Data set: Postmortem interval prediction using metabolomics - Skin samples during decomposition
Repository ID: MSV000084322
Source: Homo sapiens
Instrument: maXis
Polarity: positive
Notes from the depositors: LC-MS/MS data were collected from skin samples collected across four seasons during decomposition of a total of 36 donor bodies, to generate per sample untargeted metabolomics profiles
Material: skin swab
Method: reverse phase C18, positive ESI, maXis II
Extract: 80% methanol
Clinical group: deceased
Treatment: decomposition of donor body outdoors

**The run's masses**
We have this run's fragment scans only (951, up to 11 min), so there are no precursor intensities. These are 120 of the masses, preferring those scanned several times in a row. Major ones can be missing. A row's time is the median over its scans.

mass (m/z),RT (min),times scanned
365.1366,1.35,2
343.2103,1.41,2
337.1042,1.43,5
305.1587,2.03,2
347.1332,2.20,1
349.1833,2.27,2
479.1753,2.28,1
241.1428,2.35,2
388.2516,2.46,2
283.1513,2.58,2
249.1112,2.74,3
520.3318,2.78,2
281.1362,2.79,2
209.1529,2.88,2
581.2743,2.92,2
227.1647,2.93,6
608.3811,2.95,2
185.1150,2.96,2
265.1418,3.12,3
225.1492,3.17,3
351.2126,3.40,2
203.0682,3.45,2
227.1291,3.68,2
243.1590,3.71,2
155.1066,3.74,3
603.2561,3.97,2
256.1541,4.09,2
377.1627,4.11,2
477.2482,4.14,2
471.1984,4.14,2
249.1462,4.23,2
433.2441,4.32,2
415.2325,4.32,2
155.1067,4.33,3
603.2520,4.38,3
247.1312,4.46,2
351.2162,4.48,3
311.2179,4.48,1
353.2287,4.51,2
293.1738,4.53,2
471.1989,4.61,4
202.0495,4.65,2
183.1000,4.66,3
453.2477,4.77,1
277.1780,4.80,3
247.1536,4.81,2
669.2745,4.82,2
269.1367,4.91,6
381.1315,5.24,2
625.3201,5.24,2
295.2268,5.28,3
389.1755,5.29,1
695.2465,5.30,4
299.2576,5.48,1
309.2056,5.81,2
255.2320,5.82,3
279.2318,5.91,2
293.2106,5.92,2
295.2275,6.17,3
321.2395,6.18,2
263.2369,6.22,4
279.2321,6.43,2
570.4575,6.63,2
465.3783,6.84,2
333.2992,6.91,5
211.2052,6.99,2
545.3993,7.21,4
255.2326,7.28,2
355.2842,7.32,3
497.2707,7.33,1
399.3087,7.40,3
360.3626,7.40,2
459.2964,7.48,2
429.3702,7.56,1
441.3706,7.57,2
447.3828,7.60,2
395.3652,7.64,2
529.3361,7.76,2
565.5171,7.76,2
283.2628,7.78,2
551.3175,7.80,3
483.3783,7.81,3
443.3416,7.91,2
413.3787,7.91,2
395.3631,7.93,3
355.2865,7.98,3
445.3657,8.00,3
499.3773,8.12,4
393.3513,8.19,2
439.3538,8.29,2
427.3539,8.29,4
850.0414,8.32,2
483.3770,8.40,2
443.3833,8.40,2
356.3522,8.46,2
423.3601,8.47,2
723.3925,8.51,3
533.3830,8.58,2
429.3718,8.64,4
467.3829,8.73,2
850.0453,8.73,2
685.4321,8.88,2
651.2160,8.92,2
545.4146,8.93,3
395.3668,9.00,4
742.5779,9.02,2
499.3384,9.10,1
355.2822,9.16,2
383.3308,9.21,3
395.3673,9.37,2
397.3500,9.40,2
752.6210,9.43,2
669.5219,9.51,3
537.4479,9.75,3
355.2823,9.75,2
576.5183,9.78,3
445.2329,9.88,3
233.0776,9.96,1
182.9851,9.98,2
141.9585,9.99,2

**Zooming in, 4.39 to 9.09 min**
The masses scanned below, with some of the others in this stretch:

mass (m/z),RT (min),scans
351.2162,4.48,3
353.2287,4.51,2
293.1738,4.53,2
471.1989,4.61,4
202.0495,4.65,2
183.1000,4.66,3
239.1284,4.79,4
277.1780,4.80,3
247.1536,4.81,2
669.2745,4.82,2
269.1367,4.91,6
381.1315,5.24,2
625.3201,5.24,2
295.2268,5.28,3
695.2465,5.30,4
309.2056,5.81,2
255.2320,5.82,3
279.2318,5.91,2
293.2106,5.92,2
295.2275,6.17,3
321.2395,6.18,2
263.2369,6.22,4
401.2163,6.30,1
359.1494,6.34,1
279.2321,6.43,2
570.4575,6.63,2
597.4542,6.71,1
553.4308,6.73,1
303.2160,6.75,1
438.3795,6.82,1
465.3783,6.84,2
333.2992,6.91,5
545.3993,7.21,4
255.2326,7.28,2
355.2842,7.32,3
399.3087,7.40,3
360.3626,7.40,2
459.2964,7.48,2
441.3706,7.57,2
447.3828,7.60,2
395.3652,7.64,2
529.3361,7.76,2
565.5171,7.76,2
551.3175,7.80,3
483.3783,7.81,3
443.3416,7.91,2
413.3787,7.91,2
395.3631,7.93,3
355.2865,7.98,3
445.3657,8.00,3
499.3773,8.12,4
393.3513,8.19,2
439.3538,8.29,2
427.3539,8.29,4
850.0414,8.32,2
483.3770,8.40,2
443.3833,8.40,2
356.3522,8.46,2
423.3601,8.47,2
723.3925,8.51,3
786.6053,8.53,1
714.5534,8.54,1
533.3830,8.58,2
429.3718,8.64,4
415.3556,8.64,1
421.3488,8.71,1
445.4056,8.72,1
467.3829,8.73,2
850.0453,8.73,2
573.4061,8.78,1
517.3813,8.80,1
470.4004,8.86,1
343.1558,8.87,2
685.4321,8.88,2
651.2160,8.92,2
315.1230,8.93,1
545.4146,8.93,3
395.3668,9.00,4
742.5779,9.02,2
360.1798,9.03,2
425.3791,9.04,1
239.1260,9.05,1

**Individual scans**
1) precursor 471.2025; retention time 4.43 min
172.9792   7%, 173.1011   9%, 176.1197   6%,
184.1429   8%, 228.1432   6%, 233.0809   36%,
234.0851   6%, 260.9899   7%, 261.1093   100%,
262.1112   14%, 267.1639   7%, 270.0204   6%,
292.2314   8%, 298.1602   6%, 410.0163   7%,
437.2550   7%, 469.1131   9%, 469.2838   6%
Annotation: Tentative composition C24H32NaO8+. A better scan would help confirm this. (p = 0.64).
Peak assignments: 261.1093 C13H18NaO4+

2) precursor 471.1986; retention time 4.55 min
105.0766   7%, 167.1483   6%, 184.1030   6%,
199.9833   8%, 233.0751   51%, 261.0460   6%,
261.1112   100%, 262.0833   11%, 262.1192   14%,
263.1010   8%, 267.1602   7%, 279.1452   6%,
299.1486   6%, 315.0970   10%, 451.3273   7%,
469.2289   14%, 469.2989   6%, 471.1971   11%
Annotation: Likely formula C24H32O8 ([M+Na]+, ion C24H32NaO8+). A better scan would help confirm this. (p = 0.77).
Peak assignments: 471.1971 C24H32NaO8+ precursor; 279.1452 C12H23O7+ (loss of C12H9NaO); 267.1602 C15H23O4+

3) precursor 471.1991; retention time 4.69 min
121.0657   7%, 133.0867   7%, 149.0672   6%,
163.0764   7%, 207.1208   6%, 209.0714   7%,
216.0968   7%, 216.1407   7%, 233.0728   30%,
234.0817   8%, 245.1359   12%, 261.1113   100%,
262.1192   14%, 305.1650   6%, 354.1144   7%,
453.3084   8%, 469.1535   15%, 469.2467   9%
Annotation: Likely formula C24H32O8 ([M+Na]+, ion C24H32NaO8+). A better scan would help confirm this. (p = 0.77).
Peak assignments: 207.1208 C9H19O5+; 163.0764 C10H11O2+; 133.0867 C6H13O3+; 121.0657 C8H9O+

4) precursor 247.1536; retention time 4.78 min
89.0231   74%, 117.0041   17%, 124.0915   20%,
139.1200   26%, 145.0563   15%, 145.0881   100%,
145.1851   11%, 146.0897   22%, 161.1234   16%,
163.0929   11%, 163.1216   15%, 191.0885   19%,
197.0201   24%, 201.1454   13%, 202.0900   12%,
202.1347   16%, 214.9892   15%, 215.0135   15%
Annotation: Composition C12H23O5+; not identified further. A better scan would help confirm this. Some main peaks are unassigned, so the spectrum may be mixed.

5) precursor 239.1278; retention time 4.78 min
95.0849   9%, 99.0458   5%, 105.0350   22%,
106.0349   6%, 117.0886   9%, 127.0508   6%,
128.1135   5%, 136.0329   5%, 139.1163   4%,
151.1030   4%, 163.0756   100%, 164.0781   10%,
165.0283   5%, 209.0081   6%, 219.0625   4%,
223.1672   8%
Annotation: Likely formula C13H18O4 ([M+H]+, ion C13H19O4+). A better scan would help confirm this. (p = 0.92).
Possible structures for C13H18O4 [M+H]+ (probability): 1-(2-hydroxypropoxy)propan-2-yl benzoate, CC(O)COCC(C)OC(=O)c1ccccc1 0.17; 1-(1-hydroxypropan-2-yloxy)propan-2-yl benzoate, CC(CO)OCC(C)OC(=O)c1ccccc1 0.08; 2-(2-hydroxypropoxy)propyl benzoate, CC(O)COC(C)COC(=O)c1ccccc1 0.08; 3-(3-hydroxypropoxy)propyl benzoate, O=C(OCCCOCCCO)c1ccccc1 0.05; 2-(1-hydroxypropan-2-yloxy)propyl benzoate, CC(CO)OC(C)COC(=O)c1ccccc1 0.04; other 0.58
Peak assignments: 163.0756 C10H11O2+ (loss of C3H8O2); 105.0350 C7H5O+ (loss of C6H14O3); 99.0458 C5H7O2+ (loss of C8H12O2); 95.0849 C7H11+ (loss of C6H8O4)

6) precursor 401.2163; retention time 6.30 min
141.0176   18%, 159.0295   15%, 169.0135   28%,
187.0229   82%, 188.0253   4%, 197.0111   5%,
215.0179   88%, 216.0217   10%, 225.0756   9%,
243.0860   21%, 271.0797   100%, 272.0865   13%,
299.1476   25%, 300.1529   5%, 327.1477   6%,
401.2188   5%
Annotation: Likely formula C20H32O8 ([M+H]+, ion C20H33O8+). (p = 0.98).
Peak assignments: 401.2188 C20H33O8+ precursor; 327.1477 C16H23O7+ (loss of C4H10O); 299.1476 C15H23O6+ (loss of C5H10O2); 271.0797 C12H15O7+ (loss of C8H18O); 243.0860 C11H15O6+ (loss of C9H18O2); 225.0756 C11H13O5+ (loss of C9H20O3); 215.0179 C8H7O7+ (loss of C12H26O); 187.0229 C7H7O6+; 169.0135 C7H5O5+; 159.0295 C6H7O5+; 141.0176 C6H5O4+

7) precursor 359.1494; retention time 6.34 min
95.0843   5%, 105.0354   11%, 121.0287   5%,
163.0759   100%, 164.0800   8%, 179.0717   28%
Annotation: Likely formula C20H22O6 ([M+H]+, ion C20H23O6+). (p = 0.92).
Peak assignments: 179.0717 C10H11O3+ (loss of C10H12O3); 163.0759 C10H11O2+ (loss of C10H12O4); 121.0287 C7H5O2+; 95.0843 C7H11+

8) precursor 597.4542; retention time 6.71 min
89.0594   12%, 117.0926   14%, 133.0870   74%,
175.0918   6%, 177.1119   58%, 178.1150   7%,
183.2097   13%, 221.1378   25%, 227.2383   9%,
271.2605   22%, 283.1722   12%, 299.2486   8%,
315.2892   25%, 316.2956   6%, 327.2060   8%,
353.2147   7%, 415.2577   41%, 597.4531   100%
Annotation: Likely formula C31H64O10 ([M+H]+, ion C31H65O10+). (p = 0.95).
Possible structures for C31H64O10 [M+H]+ (probability): CCCCCCCCCCCCCOCCOCCOCCOCCOCCOCCOCCOCCOCCO 0.17; CC(C)CCCCCCCCCCOCCOCCOCCOCCOCCOCCOCCOCCOCCO 0.05; other 0.78
Peak assignments: 597.4531 C31H65O10+ precursor; 415.2577 C18H39O10+ (loss of C13H26); 353.2147 C16H33O8+; 315.2892 C19H39O3+; 271.2605 C17H35O2+; 227.2383 C15H31O+; 221.1378 C10H21O5+; 183.2097 C13H27+; 177.1119 C8H17O4+; 133.0870 C6H13O3+; 117.0926 C6H13O2+; 89.0594 C4H9O2+

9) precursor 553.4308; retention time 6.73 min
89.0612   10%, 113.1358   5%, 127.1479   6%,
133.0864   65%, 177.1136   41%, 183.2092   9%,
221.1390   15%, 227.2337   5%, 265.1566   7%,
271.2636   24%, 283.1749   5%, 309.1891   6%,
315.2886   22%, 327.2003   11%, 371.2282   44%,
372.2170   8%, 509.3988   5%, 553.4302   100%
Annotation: Likely formula C29H60O9 ([M+H]+, ion C29H61O9+). (p = 0.94). Likely class: Organooxygen compounds.
Possible structures for C29H60O9 [M+H]+ (probability): CCCCCCCCCCCCCOCCOCCOCCOCCOCCOCCOCCOCCO 0.36; CC(C)CCCCCCCCCCOCCOCCOCCOCCOCCOCCOCCOCCO 0.05; other 0.59
Peak assignments: 553.4302 C29H61O9+ precursor; 371.2282 C16H35O9+ (loss of C13H26); 327.2003 C14H31O8+; 315.2886 C19H39O3+; 309.1891 C14H29O7+; 283.1749 C12H27O7+; 271.2636 C17H35O2+; 221.1390 C10H21O5+; 183.2092 C13H27+; 177.1136 C8H17O4+; 133.0864 C6H13O3+; 127.1479 C9H19+; 89.0612 C4H9O2+

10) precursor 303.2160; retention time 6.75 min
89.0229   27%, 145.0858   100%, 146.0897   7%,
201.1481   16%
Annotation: Likely formula C16H30O5 ([M+H]+, ion C16H31O5+). (p = 0.99). Likely class: Fatty Acyls.
Possible structures for C16H30O5 [M+H]+ (probability): dibutyl 2-butoxybutanedioate, CCCCOC(=O)CC(OCCCC)C(=O)OCCCC 0.50; bis(2-methylpropyl) 2-(2-methylpropoxy)butanedioate, CC(C)COC(=O)CC(OCC(C)C)C(=O)OCC(C)C 0.15; other 0.35
Peak assignments: 201.1481 C11H21O3+ (loss of C5H10O2); 145.0858 C7H13O3+ (loss of C9H18O2); 89.0229 C3H5O3+

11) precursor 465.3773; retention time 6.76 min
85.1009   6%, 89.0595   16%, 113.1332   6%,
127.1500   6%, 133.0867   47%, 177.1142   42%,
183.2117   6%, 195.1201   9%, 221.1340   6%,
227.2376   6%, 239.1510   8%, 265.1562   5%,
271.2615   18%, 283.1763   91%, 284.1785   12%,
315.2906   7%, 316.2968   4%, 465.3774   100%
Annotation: Likely formula C25H52O7 ([M+H]+, ion C25H53O7+). (p = 0.97).
Possible structures for C25H52O7 [M+H]+ (probability): CCCCCCCCCCCCCOCCOCCOCCOCCOCCOCCO 0.34; CC(C)CCCCCCCCCCOCCOCCOCCOCCOCCOCCO 0.13; other 0.53
Peak assignments: 465.3774 C25H53O7+ precursor; 315.2906 C19H39O3+ (loss of C6H14O4); 283.1763 C12H27O7+ (loss of C13H26); 271.2615 C17H35O2+ (loss of C8H18O5); 239.1510 C10H23O6+; 227.2376 C15H31O+; 183.2117 C13H27+; 113.1332 C8H17+; 85.1009 C6H13+

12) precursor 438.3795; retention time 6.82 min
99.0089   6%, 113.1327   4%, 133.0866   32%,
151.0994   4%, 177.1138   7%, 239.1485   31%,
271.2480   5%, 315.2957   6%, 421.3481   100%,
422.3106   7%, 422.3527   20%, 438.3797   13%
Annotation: Likely formula C23H48O6 ([M+NH4]+, ion C23H52NO6+). (p = 0.92). Likely class: Organooxygen compounds.
Possible structures for C23H48O6 [M+NH4]+ (probability): 2-[2-[2-[2-(2-tridecoxyethoxy)ethoxy]ethoxy]ethoxy]ethanol, CCCCCCCCCCCCCOCCOCCOCCOCCOCCO 0.37; CCCCCCCCCCC(C)COCCOCCOCCOCCOCCO (in silico) 0.03; other 0.60
Peak assignments: 438.3797 C23H52NO6+ precursor; 421.3481 C23H49O6+ (loss of NH3); 239.1485 C10H23O6+ (loss of C13H29N); 113.1327 C8H17+; 99.0089 C4H3O3+

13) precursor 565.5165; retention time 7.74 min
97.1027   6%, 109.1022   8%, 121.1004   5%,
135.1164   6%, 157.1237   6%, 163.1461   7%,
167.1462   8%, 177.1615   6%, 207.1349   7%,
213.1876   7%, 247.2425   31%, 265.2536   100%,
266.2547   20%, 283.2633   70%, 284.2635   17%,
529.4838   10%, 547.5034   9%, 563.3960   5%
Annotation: Composition C36H69O4+; not identified further. (p = 1.00).
Peak assignments: 547.5034 C36H67O3+ (loss of H2O); 283.2633 C18H35O2+; 265.2536 C18H33O+; 247.2425 C18H31+; 157.1237 C9H17O2+; 135.1164 C10H15+; 121.1004 C9H13+; 109.1022 C8H13+; 97.1027 C7H13+

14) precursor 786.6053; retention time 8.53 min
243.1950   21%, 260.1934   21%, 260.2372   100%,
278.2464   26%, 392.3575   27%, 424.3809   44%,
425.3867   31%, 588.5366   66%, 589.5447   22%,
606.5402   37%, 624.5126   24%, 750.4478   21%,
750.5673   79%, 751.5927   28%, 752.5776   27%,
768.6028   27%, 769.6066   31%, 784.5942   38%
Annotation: Tentatively the lipid HexCer 38:2;O4 (C44H83NO10, [M+H]+). (p = 0.64).
Peak assignments: 768.6028 C44H82NO9+ (loss of H2O); 606.5402 C38H72NO4+ (loss of C6H12O6); 589.5447 C35H73O6+ (loss of C9H11NO4); 588.5366 C38H70NO3+ (loss of C6H14O7); 424.3809 C26H50NO3+; 278.2464 C18H32NO+; 260.2372 C18H30N+; 243.1950 C14H27O3+

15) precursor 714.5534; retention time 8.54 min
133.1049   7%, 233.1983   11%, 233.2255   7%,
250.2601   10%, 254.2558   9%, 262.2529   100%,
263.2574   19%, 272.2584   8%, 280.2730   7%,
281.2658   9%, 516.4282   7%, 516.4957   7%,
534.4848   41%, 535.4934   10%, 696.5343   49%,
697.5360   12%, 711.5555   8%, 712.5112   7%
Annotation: Probably HexCer 34:2;O3, C40H75NO9, as [M+H]+. (p = 0.74).
Peak assignments: 696.5343 C40H74NO8+ (loss of H2O); 535.4934 C38H63O+; 534.4848 C34H64NO3+ (loss of C6H12O6); 516.4957 C31H66NO4+ (loss of C9H10O5); 516.4282 C29H58NO6+ (loss of C11H18O3); 272.2584 C16H34NO2+; 262.2529 C18H32N+; 233.2255 C17H29+

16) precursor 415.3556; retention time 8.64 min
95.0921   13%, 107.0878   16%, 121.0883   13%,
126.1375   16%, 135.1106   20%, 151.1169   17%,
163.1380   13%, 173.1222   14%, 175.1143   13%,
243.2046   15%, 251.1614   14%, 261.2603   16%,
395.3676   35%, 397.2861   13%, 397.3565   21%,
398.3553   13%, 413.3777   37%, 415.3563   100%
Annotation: Tentative composition C28H47O2+. A better scan would help confirm this. Some main peaks are unassigned, so the spectrum may be mixed.

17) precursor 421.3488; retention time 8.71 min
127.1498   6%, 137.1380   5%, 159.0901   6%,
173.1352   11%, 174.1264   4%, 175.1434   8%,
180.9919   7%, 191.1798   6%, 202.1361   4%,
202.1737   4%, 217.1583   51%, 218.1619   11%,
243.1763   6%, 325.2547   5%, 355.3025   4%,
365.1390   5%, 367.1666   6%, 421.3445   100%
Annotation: Tentative composition C30H45O+. A better scan would help confirm this. (p = 0.81).
Peak assignments: 421.3445 C30H45O+ precursor; 355.3025 C25H39O+ (loss of C5H6); 325.2547 C23H33O+ (loss of C7H12); 243.1763 C17H23O+ (loss of C13H22); 217.1583 C15H21O+; 191.1798 C14H23+; 127.1498 C9H19+

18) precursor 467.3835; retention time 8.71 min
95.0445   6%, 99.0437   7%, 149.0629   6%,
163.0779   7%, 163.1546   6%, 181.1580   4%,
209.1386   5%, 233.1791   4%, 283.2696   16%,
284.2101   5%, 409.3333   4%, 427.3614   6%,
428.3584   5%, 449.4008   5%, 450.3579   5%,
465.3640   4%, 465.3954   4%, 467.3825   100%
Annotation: Tentative composition C30H52NaO2+. Another ion of the same compound would help confirm this.

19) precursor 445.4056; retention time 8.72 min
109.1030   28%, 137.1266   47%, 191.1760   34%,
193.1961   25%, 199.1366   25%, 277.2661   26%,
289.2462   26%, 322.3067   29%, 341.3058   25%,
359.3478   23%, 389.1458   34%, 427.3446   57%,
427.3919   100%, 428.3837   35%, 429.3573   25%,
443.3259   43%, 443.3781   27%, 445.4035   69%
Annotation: Tentative composition C30H53O2+. Some main peaks are unassigned, so the spectrum may be mixed.

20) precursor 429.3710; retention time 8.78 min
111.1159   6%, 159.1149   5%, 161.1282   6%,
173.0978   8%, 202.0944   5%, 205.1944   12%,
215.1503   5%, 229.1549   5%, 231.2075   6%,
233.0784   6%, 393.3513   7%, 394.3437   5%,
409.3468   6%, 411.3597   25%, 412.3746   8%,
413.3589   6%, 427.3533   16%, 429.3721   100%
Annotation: Tentative composition C29H49O2+.

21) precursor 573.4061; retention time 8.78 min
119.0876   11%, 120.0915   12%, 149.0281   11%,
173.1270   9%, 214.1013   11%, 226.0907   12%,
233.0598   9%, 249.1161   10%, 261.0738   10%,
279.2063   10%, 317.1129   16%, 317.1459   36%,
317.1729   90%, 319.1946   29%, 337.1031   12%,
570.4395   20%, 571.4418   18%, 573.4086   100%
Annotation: Tentative composition C33H58NaO6+. A better scan would help confirm this.

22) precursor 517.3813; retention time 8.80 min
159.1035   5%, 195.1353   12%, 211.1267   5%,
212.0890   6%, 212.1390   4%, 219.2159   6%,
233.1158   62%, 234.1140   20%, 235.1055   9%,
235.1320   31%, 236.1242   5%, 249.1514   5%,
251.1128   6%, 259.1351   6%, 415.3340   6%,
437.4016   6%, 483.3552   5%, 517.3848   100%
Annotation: Likely formula C30H54O5 ([M+Na]+, ion C30H54NaO5+). A better scan would help confirm this. (p = 0.80).
Peak assignments: 517.3848 C30H54NaO5+ precursor; 249.1514 C15H21O3+; 195.1353 C10H20NaO2+; 159.1035 C8H15O3+

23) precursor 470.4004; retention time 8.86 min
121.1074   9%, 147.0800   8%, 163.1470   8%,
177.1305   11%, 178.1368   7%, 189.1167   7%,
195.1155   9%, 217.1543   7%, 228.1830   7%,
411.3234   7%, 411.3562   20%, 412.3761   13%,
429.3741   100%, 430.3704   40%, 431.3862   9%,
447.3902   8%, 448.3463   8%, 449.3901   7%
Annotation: Tentative composition C31H52NO2+. Another ion of the same compound would help confirm this. (p = 0.56).
Peak assignments: 431.3862 C29H51O2+ (loss of C2HN); 430.3704 C28H48NO2+ (loss of C3H4); 429.3741 C29H49O2+ (loss of C2H3N); 411.3234 C28H43O2+ (loss of C3H9N); 195.1155 C15H15+; 163.1470 C12H19+; 147.0800 C10H11O+

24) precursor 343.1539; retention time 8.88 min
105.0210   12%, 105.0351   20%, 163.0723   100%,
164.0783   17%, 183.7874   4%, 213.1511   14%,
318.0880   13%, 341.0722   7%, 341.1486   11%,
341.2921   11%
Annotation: Composition C20H23O5+; not identified further. A better scan would help confirm this. Some main peaks are unassigned, so the spectrum may be mixed.

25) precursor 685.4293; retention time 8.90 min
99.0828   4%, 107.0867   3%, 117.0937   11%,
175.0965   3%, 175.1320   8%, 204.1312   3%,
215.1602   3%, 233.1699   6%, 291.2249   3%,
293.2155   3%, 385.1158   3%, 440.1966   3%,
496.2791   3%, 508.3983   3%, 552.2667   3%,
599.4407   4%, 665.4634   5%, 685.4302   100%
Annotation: Tentative composition C42H63NaO4P+. Another ion of the same compound would help confirm this.

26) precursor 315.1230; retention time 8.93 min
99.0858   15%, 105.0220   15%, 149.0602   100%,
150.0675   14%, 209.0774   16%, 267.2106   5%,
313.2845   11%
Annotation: Tentatively Diethylene glycol dibenzoate, O=C(OCCOCCOC(=O)c1ccccc1)c1ccccc1 (C18H18O5, [M+H]+). A better scan would help confirm this. (p = 0.61).
Possible structures for C18H18O5 [M+H]+ (probability): Diethylene glycol dibenzoate, O=C(OCCOCCOC(=O)c1ccccc1)c1ccccc1 0.61; other 0.39
Peak assignments: 149.0602 C9H9O2+ (loss of C9H10O3)

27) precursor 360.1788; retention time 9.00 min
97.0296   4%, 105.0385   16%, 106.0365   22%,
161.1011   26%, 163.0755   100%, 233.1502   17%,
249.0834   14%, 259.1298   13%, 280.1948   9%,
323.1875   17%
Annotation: Composition C20H26NO5+; not identified further. A better scan would help confirm this. Some main peaks are unassigned, so the spectrum may be mixed.

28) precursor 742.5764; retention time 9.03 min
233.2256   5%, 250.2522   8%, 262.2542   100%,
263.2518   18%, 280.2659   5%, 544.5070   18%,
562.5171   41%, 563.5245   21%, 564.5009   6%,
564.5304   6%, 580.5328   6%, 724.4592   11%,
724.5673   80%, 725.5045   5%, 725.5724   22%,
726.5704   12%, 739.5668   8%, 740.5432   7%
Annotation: Likely formula C42H79NO9 ([M+H]+, ion C42H80NO9+). (p = 0.96).
Peak assignments: 724.5673 C42H78NO8+ (loss of H2O); 580.5328 C36H70NO4+ (loss of C6H10O5); 564.5009 C35H66NO4+ (loss of C7H14O5); 563.5245 C40H67O+; 562.5171 C36H68NO3+ (loss of C6H12O6); 544.5070 C36H66NO2+ (loss of C6H14O7); 280.2659 C18H34NO+; 262.2542 C18H32N+; 250.2522 C17H32N+; 233.2256 C17H29+

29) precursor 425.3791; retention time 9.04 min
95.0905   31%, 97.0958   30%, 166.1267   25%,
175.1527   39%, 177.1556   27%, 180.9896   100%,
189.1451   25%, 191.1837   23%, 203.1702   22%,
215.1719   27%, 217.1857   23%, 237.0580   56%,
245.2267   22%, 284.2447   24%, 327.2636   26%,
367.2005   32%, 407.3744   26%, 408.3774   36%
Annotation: Tentative composition C30H49O+. A better scan would help confirm this. Some main peaks are unassigned, so the spectrum may be mixed.

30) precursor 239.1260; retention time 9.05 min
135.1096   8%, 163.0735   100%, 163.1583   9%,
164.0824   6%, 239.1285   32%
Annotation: Composition C13H19O4+; not identified further. A better scan would help confirm this. Some main peaks are unassigned, so the spectrum may be mixed.

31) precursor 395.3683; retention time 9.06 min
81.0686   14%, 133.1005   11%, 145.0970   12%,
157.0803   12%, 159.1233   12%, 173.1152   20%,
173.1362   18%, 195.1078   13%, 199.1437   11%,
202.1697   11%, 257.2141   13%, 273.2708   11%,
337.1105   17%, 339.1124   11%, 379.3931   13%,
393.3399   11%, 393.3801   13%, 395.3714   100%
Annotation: Tentative composition C29H47+. A better scan would help confirm this. Some main peaks are unassigned, so the spectrum may be mixed.

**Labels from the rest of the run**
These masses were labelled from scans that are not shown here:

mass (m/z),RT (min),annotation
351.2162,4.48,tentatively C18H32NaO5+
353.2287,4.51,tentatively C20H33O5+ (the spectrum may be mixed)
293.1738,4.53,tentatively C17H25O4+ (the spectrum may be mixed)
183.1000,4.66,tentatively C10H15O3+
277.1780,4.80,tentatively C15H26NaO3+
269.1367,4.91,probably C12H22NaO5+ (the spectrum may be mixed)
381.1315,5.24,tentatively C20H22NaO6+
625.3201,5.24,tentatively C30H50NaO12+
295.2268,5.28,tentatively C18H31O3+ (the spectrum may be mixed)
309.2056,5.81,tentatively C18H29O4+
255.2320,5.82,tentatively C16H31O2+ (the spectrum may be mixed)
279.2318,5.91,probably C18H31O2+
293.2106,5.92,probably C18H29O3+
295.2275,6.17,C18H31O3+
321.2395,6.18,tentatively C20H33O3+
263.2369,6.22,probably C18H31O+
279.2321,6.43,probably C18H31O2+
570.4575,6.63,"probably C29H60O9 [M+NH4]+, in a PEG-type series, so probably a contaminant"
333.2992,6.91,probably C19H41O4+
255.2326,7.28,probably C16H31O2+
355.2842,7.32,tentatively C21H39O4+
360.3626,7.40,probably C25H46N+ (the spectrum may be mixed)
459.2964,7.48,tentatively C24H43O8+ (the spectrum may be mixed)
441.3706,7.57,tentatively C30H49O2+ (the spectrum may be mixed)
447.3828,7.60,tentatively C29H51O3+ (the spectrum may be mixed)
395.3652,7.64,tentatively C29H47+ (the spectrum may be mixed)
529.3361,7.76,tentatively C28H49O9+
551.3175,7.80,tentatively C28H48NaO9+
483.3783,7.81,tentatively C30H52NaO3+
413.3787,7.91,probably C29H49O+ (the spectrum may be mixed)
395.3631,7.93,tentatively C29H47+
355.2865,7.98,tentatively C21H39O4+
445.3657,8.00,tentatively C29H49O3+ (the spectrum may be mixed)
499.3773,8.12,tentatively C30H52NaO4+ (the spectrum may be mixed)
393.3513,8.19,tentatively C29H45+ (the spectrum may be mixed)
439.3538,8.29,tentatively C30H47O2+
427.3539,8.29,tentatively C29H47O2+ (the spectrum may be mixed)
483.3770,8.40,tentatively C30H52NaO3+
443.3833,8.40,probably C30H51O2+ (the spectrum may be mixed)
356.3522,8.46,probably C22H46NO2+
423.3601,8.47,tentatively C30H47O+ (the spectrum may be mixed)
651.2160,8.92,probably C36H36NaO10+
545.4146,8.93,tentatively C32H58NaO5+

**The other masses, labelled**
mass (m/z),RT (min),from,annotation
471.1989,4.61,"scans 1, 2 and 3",probably C24H32O8 [M+Na]+
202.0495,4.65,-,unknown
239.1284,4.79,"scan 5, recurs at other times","probably C13H18O4 [M+H]+ (perhaps background, or a peak's tail)"
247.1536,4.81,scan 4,probably C12H23O5+ (the spectrum may be mixed)
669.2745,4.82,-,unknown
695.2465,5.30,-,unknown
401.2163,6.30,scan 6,probably C20H32O8 [M+H]+
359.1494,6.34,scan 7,probably C20H22O6 [M+H]+
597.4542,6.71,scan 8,probably C31H64O10 [M+H]+
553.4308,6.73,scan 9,probably C29H60O9 [M+H]+
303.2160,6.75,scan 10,probably C16H30O5 [M+H]+
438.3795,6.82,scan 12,"probably C23H48O6 [M+NH4]+, in a PEG-type series, so probably a contaminant"
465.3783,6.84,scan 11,probably C25H52O7 [M+H]+
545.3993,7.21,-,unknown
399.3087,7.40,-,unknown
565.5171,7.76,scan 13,C36H69O4+
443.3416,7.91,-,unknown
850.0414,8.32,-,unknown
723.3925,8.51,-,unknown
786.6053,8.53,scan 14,"tentatively HexCer 38:2;O4, C44H83NO10 [M+H]+"
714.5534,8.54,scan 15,"likely HexCer 34:2;O3, C40H75NO9 [M+H]+"
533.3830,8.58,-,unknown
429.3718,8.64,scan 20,tentatively C29H49O2+
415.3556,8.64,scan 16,tentatively C28H47O2+ (the spectrum may be mixed)
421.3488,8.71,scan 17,tentatively C30H45O+
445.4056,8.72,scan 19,tentatively C30H53O2+ (the spectrum may be mixed)
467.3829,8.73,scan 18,tentatively C30H52NaO2+
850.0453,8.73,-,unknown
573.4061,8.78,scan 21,tentatively C33H58NaO6+
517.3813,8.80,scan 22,probably C30H54O5 [M+Na]+
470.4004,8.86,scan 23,tentatively C31H52NO2+
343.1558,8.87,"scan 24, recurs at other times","probably C20H23O5+ (the spectrum may be mixed) (perhaps background, or a peak's tail)"
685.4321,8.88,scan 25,tentatively C42H63NaO4P+
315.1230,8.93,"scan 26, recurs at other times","tentatively Diethylene glycol dibenzoate, C18H18O5 [M+H]+, usually a lab contaminant (perhaps background, or a peak's tail)"
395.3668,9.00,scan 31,tentatively C29H47+ (the spectrum may be mixed)
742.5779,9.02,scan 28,probably C42H79NO9 [M+H]+
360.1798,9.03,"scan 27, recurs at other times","probably C20H26NO5+ (the spectrum may be mixed) (perhaps background, or a peak's tail)"
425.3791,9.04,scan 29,tentatively C30H49O+ (the spectrum may be mixed)
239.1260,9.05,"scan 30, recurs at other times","probably C13H19O4+ (the spectrum may be mixed) (perhaps background, or a peak's tail)"